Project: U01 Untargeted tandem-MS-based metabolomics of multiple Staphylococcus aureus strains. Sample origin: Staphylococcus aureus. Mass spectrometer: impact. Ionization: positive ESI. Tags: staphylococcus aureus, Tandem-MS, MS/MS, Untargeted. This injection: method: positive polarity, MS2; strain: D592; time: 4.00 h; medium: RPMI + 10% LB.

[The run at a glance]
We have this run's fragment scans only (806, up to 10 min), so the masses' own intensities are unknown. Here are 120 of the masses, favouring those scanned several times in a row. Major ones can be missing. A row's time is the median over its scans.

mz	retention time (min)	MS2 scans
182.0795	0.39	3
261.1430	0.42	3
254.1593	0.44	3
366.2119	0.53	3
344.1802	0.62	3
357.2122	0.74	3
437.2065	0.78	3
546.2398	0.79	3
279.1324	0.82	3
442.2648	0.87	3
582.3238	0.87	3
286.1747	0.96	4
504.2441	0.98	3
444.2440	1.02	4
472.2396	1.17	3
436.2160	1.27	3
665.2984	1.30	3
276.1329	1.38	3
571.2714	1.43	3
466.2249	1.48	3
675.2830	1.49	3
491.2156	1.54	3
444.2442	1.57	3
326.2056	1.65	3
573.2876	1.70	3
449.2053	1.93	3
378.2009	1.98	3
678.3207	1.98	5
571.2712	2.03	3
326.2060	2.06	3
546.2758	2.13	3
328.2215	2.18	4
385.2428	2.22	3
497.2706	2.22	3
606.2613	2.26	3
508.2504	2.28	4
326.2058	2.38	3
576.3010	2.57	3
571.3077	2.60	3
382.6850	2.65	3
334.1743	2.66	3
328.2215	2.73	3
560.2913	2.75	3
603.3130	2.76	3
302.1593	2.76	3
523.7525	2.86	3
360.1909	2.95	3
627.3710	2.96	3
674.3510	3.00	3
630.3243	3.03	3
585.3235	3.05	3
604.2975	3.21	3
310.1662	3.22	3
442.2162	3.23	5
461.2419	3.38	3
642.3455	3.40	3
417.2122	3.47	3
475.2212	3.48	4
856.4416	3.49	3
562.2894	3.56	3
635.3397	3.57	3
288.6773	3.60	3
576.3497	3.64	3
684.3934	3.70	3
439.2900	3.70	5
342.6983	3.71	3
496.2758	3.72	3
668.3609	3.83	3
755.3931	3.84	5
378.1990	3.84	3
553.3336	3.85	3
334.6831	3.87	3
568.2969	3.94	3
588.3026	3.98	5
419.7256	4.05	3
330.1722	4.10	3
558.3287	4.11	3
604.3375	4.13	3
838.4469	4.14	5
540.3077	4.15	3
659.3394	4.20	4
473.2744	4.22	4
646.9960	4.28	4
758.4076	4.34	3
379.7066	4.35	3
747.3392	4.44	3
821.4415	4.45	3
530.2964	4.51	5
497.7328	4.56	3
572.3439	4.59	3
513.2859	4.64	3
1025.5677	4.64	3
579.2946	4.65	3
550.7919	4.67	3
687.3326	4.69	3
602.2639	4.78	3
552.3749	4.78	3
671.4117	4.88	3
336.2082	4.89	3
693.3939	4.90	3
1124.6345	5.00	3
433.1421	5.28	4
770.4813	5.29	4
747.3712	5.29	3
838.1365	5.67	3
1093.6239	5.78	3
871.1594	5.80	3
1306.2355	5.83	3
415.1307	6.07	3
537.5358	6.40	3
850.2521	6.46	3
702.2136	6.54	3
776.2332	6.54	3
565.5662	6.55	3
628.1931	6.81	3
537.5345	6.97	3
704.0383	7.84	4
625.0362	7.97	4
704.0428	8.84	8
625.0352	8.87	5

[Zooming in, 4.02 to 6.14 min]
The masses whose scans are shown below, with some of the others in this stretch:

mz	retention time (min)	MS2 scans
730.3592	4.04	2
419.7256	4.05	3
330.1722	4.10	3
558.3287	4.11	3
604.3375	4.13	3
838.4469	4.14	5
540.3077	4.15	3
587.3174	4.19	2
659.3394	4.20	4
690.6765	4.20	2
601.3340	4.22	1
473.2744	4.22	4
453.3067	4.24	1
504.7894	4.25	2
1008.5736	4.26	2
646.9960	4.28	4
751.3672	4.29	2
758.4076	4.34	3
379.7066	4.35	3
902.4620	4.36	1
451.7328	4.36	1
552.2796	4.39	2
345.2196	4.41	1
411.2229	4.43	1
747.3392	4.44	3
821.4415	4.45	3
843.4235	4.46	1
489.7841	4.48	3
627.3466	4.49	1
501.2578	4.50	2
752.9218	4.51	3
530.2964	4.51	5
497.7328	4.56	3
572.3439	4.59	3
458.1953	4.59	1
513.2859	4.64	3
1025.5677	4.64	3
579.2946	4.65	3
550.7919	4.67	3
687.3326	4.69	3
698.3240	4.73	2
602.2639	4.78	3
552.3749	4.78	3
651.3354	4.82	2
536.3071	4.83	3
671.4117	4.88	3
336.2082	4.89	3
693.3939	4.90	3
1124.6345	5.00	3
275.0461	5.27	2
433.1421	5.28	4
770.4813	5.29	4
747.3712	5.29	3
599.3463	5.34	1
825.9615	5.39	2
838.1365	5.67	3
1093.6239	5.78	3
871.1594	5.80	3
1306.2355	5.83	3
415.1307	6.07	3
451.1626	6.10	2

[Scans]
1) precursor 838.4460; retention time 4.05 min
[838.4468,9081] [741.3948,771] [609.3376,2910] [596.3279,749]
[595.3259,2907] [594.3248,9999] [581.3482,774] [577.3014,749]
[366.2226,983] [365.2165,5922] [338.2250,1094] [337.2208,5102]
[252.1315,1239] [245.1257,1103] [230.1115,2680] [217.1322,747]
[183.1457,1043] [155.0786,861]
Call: [M+H]+ of C41H59N9O10; a weak lead is CCC(C)C(NC(=O)C1CCCN1C(=O)CNC(=O)C1CCCN1C(=O)C(Cc1ccccc1)NC(=O)C1CCCN1)C(=O)N1CCCC1C(=O)NC(CC(N)=O)C(=O)O or something close to it. Confidence 0.52. Likely class: Peptidomimetics.
Peak assignments:
217.1322 C13H17N2O+
741.3948 C36H53N8O9+ (loss of C5H7NO)
838.4468 C41H60N9O10+ (precursor)

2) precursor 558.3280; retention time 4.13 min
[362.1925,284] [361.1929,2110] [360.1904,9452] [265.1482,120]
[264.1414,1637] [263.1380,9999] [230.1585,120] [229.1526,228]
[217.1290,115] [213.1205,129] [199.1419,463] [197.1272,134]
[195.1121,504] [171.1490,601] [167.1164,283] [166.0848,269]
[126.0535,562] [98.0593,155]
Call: [M+H]+ of C29H43N5O6; probably CC(C)C(N)C(=O)NC(C(=O)N1CCCC1C(=O)N1CCCC1C(=O)NC(Cc1ccccc1)C(=O)O)C(C)C or a near isomer. Confidence 0.78. Likely class: Polypeptides.
Peak assignments:
126.0535 C6H8NO2+
171.1490 C9H19N2O+
195.1121 C10H15N2O2+
263.1380 C14H19N2O3+
360.1904 C19H26N3O4+

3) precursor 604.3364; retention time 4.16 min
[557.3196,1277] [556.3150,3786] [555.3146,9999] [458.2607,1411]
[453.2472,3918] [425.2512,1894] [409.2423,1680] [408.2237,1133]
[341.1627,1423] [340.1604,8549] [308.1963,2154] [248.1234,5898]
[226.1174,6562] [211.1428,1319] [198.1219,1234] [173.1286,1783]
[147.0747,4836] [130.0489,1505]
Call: Fragments with one fitting formula: 147.0747 C5H11N2O3+.

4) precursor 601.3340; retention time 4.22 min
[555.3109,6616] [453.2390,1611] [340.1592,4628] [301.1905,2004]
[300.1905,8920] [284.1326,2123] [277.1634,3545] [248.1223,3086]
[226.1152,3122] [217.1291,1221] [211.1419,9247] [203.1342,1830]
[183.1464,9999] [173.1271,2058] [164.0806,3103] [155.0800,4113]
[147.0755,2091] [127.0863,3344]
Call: C30H45N6O7+; most likely C30H44N6O7 as [M+H]+. No structure assigned. Confidence 0.79.
Peak assignments:
127.0863 C6H11N2O+
147.0755 C5H11N2O3+
155.0800 C7H11N2O2+
164.0806 C8H10N3O+
173.1271 C8H17N2O2+
217.1291 C8H17N4O3+
248.1223 C9H18N3O5+
284.1326 C11H18N5O4+
300.1905 C14H26N3O4+
301.1905 C18H25N2O2+
340.1592 C14H22N5O5+

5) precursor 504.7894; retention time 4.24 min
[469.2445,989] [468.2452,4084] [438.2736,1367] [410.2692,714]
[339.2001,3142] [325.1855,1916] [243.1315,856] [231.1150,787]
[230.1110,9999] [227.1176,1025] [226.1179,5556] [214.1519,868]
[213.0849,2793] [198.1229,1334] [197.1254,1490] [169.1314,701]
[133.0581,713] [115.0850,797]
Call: Fragments with one fitting formula: 115.0850 C5H11N2O+.

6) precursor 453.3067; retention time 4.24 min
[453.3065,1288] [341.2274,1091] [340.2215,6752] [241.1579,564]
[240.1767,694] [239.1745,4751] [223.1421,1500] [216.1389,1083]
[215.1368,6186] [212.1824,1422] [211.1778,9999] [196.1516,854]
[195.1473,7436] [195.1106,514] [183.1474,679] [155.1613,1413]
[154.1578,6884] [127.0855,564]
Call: C23H41N4O5+; most likely C23H40N4O5 as [M+H]+. No structure assigned. Confidence 0.75.
Peak assignments:
127.0855 C6H11N2O+
154.1578 C10H20N+
183.1474 C10H19N2O+
195.1106 C10H15N2O2+
195.1473 C11H19N2O+
211.1778 C12H23N2O+
215.1368 C10H19N2O3+
223.1421 C12H19N2O2+
239.1745 C13H23N2O2+
241.1579 C17H21O+
340.2215 C17H30N3O4+
453.3065 C23H41N4O5+ (precursor)

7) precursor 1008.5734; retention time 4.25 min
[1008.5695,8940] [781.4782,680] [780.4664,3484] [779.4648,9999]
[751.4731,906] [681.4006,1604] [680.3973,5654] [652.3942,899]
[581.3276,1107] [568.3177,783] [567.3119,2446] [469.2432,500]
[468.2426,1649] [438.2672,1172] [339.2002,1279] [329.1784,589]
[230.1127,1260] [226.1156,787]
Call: [M+H]+ of C46H77N11O14; a weak lead is CCC(C)C(NC(=O)C(CCC(=O)O)NC(=O)C(CC(C)C)NC(=O)C(CCC(N)=O)NC(=O)C1CCCN1C(=O)C(N)C(C)C)C(=O)NC(C(=O)N1CCCC1C(=O)NC(CC(N)=O)C(=O)O)C(C)C or something close to it. Confidence 0.63.

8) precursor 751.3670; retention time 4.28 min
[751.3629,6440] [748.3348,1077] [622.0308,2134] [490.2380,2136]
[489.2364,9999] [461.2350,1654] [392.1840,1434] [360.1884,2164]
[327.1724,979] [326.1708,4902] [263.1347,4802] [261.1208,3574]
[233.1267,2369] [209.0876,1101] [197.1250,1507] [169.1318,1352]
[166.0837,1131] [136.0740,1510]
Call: [M+H]+ of C38H50N6O10; probably CC(C)C(NC(=O)C1CCCN1C(=O)C(N)Cc1ccc(O)cc1)C(=O)NC(CCC(=O)O)C(=O)N1CCCC1C(=O)NC(Cc1ccccc1)C(=O)O or a near isomer. Confidence 0.75. Likely class: Carboxylic acids and derivatives.
Peak assignments:
136.0740 C8H10NO+
169.1318 C9H17N2O+
197.1250 C5H17N4O4+
209.0876 C5H13N4O5+
233.1267 C13H17N2O2+
263.1347 C9H19N4O5+
489.2364 C29H33N2O5+
751.3629 C38H51N6O10+ (precursor)

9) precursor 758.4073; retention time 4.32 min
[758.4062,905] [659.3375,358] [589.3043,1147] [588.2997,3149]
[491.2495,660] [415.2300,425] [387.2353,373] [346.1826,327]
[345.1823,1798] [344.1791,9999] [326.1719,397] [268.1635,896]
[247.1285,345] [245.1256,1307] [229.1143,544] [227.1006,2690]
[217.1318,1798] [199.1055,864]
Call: C37H56N7O10+; most likely C37H55N7O10 as [M+H]+. No structure assigned. Confidence 0.88. Likely class: Carboxylic acids and derivatives.
Ranked candidates for C37H55N7O10 [M+H]+:
0.22 CC(NC(=O)C(N)C(C)C)C(=O)N1CCCC1C(=O)NC(Cc1ccccc1)C(=O)N1CCCC1C(=O)NC(CCC(=O)O)C(=O)NC(C(=O)O)C(C)C (in silico)
0.78 not listed
Peak assignments:
217.1318 C13H17N2O+
227.1006 C10H15N2O4+
229.1143 C5H17N4O6+
268.1635 C13H22N3O3+
758.4062 C37H56N7O10+ (precursor)

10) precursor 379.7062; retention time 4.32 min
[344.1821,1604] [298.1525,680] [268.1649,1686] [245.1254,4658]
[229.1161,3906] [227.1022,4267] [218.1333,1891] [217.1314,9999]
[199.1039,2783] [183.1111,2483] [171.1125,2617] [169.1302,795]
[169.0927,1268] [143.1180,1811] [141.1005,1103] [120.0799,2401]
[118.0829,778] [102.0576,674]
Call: Fragments with one fitting formula: 143.1180 C7H15N2O+, 120.0799 C8H10N+. Possible markers: 120.0799 (phenylalanine immonium).

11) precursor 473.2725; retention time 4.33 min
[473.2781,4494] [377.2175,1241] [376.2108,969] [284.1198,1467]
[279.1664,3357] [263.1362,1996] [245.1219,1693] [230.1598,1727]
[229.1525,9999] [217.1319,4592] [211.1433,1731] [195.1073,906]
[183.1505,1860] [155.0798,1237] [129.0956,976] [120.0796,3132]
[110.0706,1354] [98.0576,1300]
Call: C25H37N4O5+; most likely C25H36N4O5 as [M+H]+. No structure assigned. This scan alone may not settle the call. Confidence 0.77.
Ranked candidates for C25H36N4O5 [M+H]+:
0.14 CCC(C)C(NC(=O)C1CCCN1C(=O)C(Cc1ccccc1)NC(=O)C1CCCN1)C(=O)O (in silico)
0.86 not listed
Peak assignments:
110.0706 C5H8N3+
120.0796 C8H10N+
155.0798 C7H11N2O2+
195.1073 C5H15N4O4+
211.1433 C11H19N2O2+
217.1319 C13H17N2O+
229.1525 C11H21N2O3+
245.1219 C9H17N4O4+
263.1362 C14H19N2O3+
376.2108 C21H30NO5+ (loss of C4H7N3)
473.2781 C25H37N4O5+ (precursor)

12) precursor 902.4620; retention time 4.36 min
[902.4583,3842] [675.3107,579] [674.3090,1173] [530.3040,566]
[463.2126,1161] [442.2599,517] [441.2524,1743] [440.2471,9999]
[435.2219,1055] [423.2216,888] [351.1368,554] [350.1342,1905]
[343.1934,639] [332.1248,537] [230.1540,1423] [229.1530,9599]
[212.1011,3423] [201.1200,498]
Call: [M+H]+ of C42H63N9O13; a weak lead is CCC(C)C(NC(=O)C1CCCN1C(=O)C(CC(N)=O)NC(=O)C1CCCN1C(=O)C(NC(=O)C(CC(=O)O)NC(=O)C(CO)NC(=O)C(N)Cc1ccccc1)C(C)CC)C(=O)O or something close to it. Confidence 0.51. Likely class: Peptidomimetics.
Ranked candidates for C42H63N9O13 [M+H]+:
0.28 CCC(C)C(NC(=O)C1CCCN1C(=O)C(CC(N)=O)NC(=O)C1CCCN1C(=O)C(NC(=O)C(CC(=O)O)NC(=O)C(CO)NC(=O)C(N)Cc1ccccc1)C(C)CC)C(=O)O
0.72 not listed
Peak assignments:
229.1530 C11H21N2O3+

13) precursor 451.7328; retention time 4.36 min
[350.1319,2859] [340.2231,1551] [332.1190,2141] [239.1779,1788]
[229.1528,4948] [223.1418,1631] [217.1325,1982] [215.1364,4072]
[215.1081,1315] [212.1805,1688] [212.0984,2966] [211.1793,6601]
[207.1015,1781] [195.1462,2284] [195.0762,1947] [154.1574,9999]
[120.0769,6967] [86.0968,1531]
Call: Fragments with one fitting formula: 154.1574 C10H20N+, 86.0968 C5H12N+. Possible markers: 86.0968 (leucine or isoleucine immonium).

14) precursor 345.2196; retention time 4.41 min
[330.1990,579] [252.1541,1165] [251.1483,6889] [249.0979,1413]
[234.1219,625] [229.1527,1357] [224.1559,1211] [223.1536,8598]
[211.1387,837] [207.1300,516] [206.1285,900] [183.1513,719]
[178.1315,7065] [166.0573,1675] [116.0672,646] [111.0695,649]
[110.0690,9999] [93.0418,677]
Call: Likely magnesium adduct ion: MgC13H34N2O5Na+. Confidence 0.51.

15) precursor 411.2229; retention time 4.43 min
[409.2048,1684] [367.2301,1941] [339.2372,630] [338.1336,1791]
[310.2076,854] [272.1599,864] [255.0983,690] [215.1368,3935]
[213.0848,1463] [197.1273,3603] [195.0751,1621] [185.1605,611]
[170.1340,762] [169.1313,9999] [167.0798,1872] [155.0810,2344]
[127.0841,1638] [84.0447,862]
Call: Neutral losses: CO2 to 367.2301. Fragments with one fitting formula: 84.0447 C4H6NO+.

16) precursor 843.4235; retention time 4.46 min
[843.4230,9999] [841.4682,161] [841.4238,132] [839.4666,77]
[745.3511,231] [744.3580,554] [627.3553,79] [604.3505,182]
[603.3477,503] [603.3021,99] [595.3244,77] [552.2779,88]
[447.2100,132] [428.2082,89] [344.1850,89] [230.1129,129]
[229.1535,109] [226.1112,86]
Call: C38H60N8NaO12+; most likely C38H60N8O12 as [M+Na]+. No structure assigned. This ion alone may not settle the call. Confidence 0.87.

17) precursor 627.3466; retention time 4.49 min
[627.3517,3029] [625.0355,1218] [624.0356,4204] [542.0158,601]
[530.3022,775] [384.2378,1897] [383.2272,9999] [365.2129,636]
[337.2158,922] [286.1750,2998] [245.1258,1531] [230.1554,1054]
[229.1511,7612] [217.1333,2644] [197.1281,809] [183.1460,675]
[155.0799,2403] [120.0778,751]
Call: [M+H]+ of C32H46N6O7; a weak lead is Isoleucine, L-prolyl-phenylalanyl-prolylglycyl-prolyl-, CCC(C)C(NC(=O)C1CCCN1C(=O)CNC(=O)C1CCCN1C(=O)C(Cc1ccccc1)NC(=O)C1CCCN1)C(=O)O or something close to it. Confidence 0.51. Likely class: Polypeptides.
Ranked candidates for C32H46N6O7 [M+H]+:
0.43 Isoleucine, L-prolyl-phenylalanyl-prolylglycyl-prolyl-, CCC(C)C(NC(=O)C1CCCN1C(=O)CNC(=O)C1CCCN1C(=O)C(Cc1ccccc1)NC(=O)C1CCCN1)C(=O)O
0.03 CC(C)CC(NC(=O)C1CCCN1C(=O)CNC(=O)C1CCCN1C(=O)C(Cc1ccccc1)NC(=O)C1CCCN1)C(=O)O (in silico)
0.54 not listed
Peak assignments:
155.0799 C7H11N2O2+
197.1281 C10H17N2O2+
217.1333 C13H17N2O+
286.1750 C13H24N3O4+
365.2129 C13H29N6O6+
383.2272 C18H31N4O5+
627.3517 C32H47N6O7+ (precursor)

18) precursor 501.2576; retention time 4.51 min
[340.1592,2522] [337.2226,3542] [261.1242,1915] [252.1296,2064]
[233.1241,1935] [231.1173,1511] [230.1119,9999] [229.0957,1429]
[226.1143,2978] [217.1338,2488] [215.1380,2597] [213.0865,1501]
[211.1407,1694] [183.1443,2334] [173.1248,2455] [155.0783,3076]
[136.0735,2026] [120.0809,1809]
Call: Fragments with one fitting formula: 120.0809 C8H10N+. Possible markers: 120.0809 (phenylalanine immonium).

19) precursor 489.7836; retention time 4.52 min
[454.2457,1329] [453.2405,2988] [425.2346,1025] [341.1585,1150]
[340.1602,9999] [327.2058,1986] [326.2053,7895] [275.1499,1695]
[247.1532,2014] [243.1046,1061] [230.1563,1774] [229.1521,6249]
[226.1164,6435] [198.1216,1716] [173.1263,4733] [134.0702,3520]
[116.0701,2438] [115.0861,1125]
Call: Fragments with one fitting formula: 116.0701 C5H10NO2+, 115.0861 C5H11N2O+.

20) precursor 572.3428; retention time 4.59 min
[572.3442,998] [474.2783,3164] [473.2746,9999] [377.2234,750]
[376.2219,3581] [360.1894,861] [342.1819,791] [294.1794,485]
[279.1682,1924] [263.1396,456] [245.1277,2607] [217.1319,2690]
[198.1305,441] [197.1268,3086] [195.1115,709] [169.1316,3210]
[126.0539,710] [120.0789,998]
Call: [M+H]+ of C30H45N5O6; a weak lead is CC(C)CC(NC(=O)C(Cc1ccccc1)NC(=O)C1CCCN1C(=O)C1CCCN1C(=O)C(N)C(C)C)C(=O)O or something close to it. Confidence 0.55. Likely class: Polypeptides.
Peak assignments:
120.0789 C8H10N+
126.0539 C6H8NO2+
195.1115 C10H15N2O2+
197.1268 C10H17N2O2+
217.1319 C13H17N2O+
245.1277 C14H17N2O2+
279.1682 C15H23N2O3+
294.1794 C15H24N3O3+
342.1819 C19H24N3O3+
360.1894 C19H26N3O4+
376.2219 C20H30N3O4+
473.2746 C25H37N4O5+ (loss of C5H9NO)
572.3442 C30H46N5O6+ (precursor)

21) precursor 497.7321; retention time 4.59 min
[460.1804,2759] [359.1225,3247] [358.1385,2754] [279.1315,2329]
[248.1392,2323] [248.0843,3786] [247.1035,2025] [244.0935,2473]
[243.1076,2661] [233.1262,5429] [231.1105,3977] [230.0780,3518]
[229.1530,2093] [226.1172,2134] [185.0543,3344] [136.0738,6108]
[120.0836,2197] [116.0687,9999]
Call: Fragments with one fitting formula: 116.0687 C5H10NO2+.

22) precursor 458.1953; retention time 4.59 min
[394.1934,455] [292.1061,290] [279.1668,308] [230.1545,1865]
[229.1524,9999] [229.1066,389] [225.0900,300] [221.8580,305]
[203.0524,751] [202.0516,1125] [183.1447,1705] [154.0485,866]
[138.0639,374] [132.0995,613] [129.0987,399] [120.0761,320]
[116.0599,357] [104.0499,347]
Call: Best ion formula, uncertain: C20H32N3O7S+. Confidence 0.60.
Peak assignments:
154.0485 C7H8NO3+
202.0516 C8H12NO3S+
229.1524 C11H21N2O3+
394.1934 C19H28N3O6+ (loss of CH4OS)

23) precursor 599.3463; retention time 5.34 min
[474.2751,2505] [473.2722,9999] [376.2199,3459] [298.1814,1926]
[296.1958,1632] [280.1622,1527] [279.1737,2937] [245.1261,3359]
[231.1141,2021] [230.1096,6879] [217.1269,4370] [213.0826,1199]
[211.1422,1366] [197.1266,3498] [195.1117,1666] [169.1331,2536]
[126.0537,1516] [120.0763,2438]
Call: Unassigned.

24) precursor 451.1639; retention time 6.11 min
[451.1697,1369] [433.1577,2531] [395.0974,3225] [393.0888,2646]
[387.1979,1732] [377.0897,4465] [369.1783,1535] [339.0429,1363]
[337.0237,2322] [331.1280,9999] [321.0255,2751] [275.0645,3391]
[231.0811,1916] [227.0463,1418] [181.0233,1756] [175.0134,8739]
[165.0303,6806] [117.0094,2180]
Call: Neutral losses: C4H8 to 395.0974.

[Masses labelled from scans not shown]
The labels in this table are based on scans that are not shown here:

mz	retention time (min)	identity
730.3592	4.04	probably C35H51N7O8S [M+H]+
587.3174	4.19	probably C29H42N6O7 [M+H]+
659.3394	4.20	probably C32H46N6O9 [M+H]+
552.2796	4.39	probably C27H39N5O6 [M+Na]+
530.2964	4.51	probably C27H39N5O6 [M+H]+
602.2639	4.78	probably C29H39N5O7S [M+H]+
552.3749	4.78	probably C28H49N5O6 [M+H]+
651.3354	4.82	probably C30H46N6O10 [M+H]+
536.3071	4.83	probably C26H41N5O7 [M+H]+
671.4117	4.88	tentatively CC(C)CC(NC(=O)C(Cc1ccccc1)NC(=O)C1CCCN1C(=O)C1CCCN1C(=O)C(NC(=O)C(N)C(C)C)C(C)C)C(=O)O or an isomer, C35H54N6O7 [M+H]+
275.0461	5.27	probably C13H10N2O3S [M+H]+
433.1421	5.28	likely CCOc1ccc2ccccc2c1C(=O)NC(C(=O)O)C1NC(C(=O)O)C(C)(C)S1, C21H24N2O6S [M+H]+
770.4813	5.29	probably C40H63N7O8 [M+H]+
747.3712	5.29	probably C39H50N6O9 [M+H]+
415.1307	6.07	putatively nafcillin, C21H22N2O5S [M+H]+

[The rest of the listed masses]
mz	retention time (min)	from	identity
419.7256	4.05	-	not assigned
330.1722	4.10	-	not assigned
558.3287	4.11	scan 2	likely CC(C)C(N)C(=O)NC(C(=O)N1CCCC1C(=O)N1CCCC1C(=O)NC(Cc1ccccc1)C(=O)O)C(C)C or an isomer, C29H43N5O6 [M+H]+
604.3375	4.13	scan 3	not assigned
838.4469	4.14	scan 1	tentatively CCC(C)C(NC(=O)C1CCCN1C(=O)CNC(=O)C1CCCN1C(=O)C(Cc1ccccc1)NC(=O)C1CCCN1)C(=O)N1CCCC1C(=O)NC(CC(N)=O)C(=O)O or an isomer, C41H59N9O10 [M+H]+
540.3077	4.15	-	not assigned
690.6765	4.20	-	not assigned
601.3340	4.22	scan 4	probably C30H44N6O7 [M+H]+
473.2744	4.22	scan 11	probably C25H36N4O5 [M+H]+
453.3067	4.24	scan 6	probably C23H40N4O5 [M+H]+
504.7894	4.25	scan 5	not assigned
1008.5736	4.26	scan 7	tentatively CCC(C)C(NC(=O)C(CCC(=O)O)NC(=O)C(CC(C)C)NC(=O)C(CCC(N)=O)NC(=O)C1CCCN1C(=O)C(N)C(C)C)C(=O)NC(C(=O)N1CCCC1C(=O)NC(CC(N)=O)C(=O)O)C(C)C or an isomer, C46H77N11O14 [M+H]+
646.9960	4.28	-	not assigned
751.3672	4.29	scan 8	likely CC(C)C(NC(=O)C1CCCN1C(=O)C(N)Cc1ccc(O)cc1)C(=O)NC(CCC(=O)O)C(=O)N1CCCC1C(=O)NC(Cc1ccccc1)C(=O)O or an isomer, C38H50N6O10 [M+H]+
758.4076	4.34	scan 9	probably C37H55N7O10 [M+H]+
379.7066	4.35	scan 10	not assigned
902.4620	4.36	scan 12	tentatively CCC(C)C(NC(=O)C1CCCN1C(=O)C(CC(N)=O)NC(=O)C1CCCN1C(=O)C(NC(=O)C(CC(=O)O)NC(=O)C(CO)NC(=O)C(N)Cc1ccccc1)C(C)CC)C(=O)O or an isomer, C42H63N9O13 [M+H]+
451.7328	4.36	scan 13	not assigned
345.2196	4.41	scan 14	probably a magnesium adduct ion
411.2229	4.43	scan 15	not assigned
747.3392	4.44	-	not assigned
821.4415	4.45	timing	probably [M+H]+ of the molecule that gives 843.4235 (C38H60N8O12)
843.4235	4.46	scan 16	probably C38H60N8O12 [M+Na]+
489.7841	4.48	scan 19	not assigned
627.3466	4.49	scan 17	tentatively Isoleucine, L-prolyl-phenylalanyl-prolylglycyl-prolyl- or an isomer, C32H46N6O7 [M+H]+
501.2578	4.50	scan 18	not assigned
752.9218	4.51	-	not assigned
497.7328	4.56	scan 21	not assigned
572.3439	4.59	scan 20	tentatively CC(C)CC(NC(=O)C(Cc1ccccc1)NC(=O)C1CCCN1C(=O)C1CCCN1C(=O)C(N)C(C)C)C(=O)O or an isomer, C30H45N5O6 [M+H]+
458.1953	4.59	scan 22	tentatively C20H32N3O7S+
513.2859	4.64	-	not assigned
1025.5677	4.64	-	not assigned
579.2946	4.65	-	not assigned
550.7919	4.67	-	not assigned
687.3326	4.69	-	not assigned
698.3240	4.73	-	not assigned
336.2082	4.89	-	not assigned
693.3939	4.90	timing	probably [M+Na]+ of the molecule that gives 671.4117 (C35H54N6O7)
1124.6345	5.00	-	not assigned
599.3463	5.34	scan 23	not assigned
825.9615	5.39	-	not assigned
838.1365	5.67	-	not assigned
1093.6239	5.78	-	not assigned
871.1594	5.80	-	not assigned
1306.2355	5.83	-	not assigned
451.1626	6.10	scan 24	not assigned

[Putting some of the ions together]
- At 4.46 min, 2 masses probably come from one molecule, C38H60N8O12: 843.4235 [M+Na]+ and 821.4415 [M+H]+.
- At 4.88 min, 2 masses probably come from one molecule, tentatively CC(C)CC(NC(=O)C(Cc1ccccc1)NC(=O)C1CCCN1C(=O)C1CCCN1C(=O)C(NC(=O)C(N)C(C)C)C(C)C)C(=O)O or an isomer (C35H54N6O7): 671.4117 [M+H]+ and 693.3939 [M+Na]+.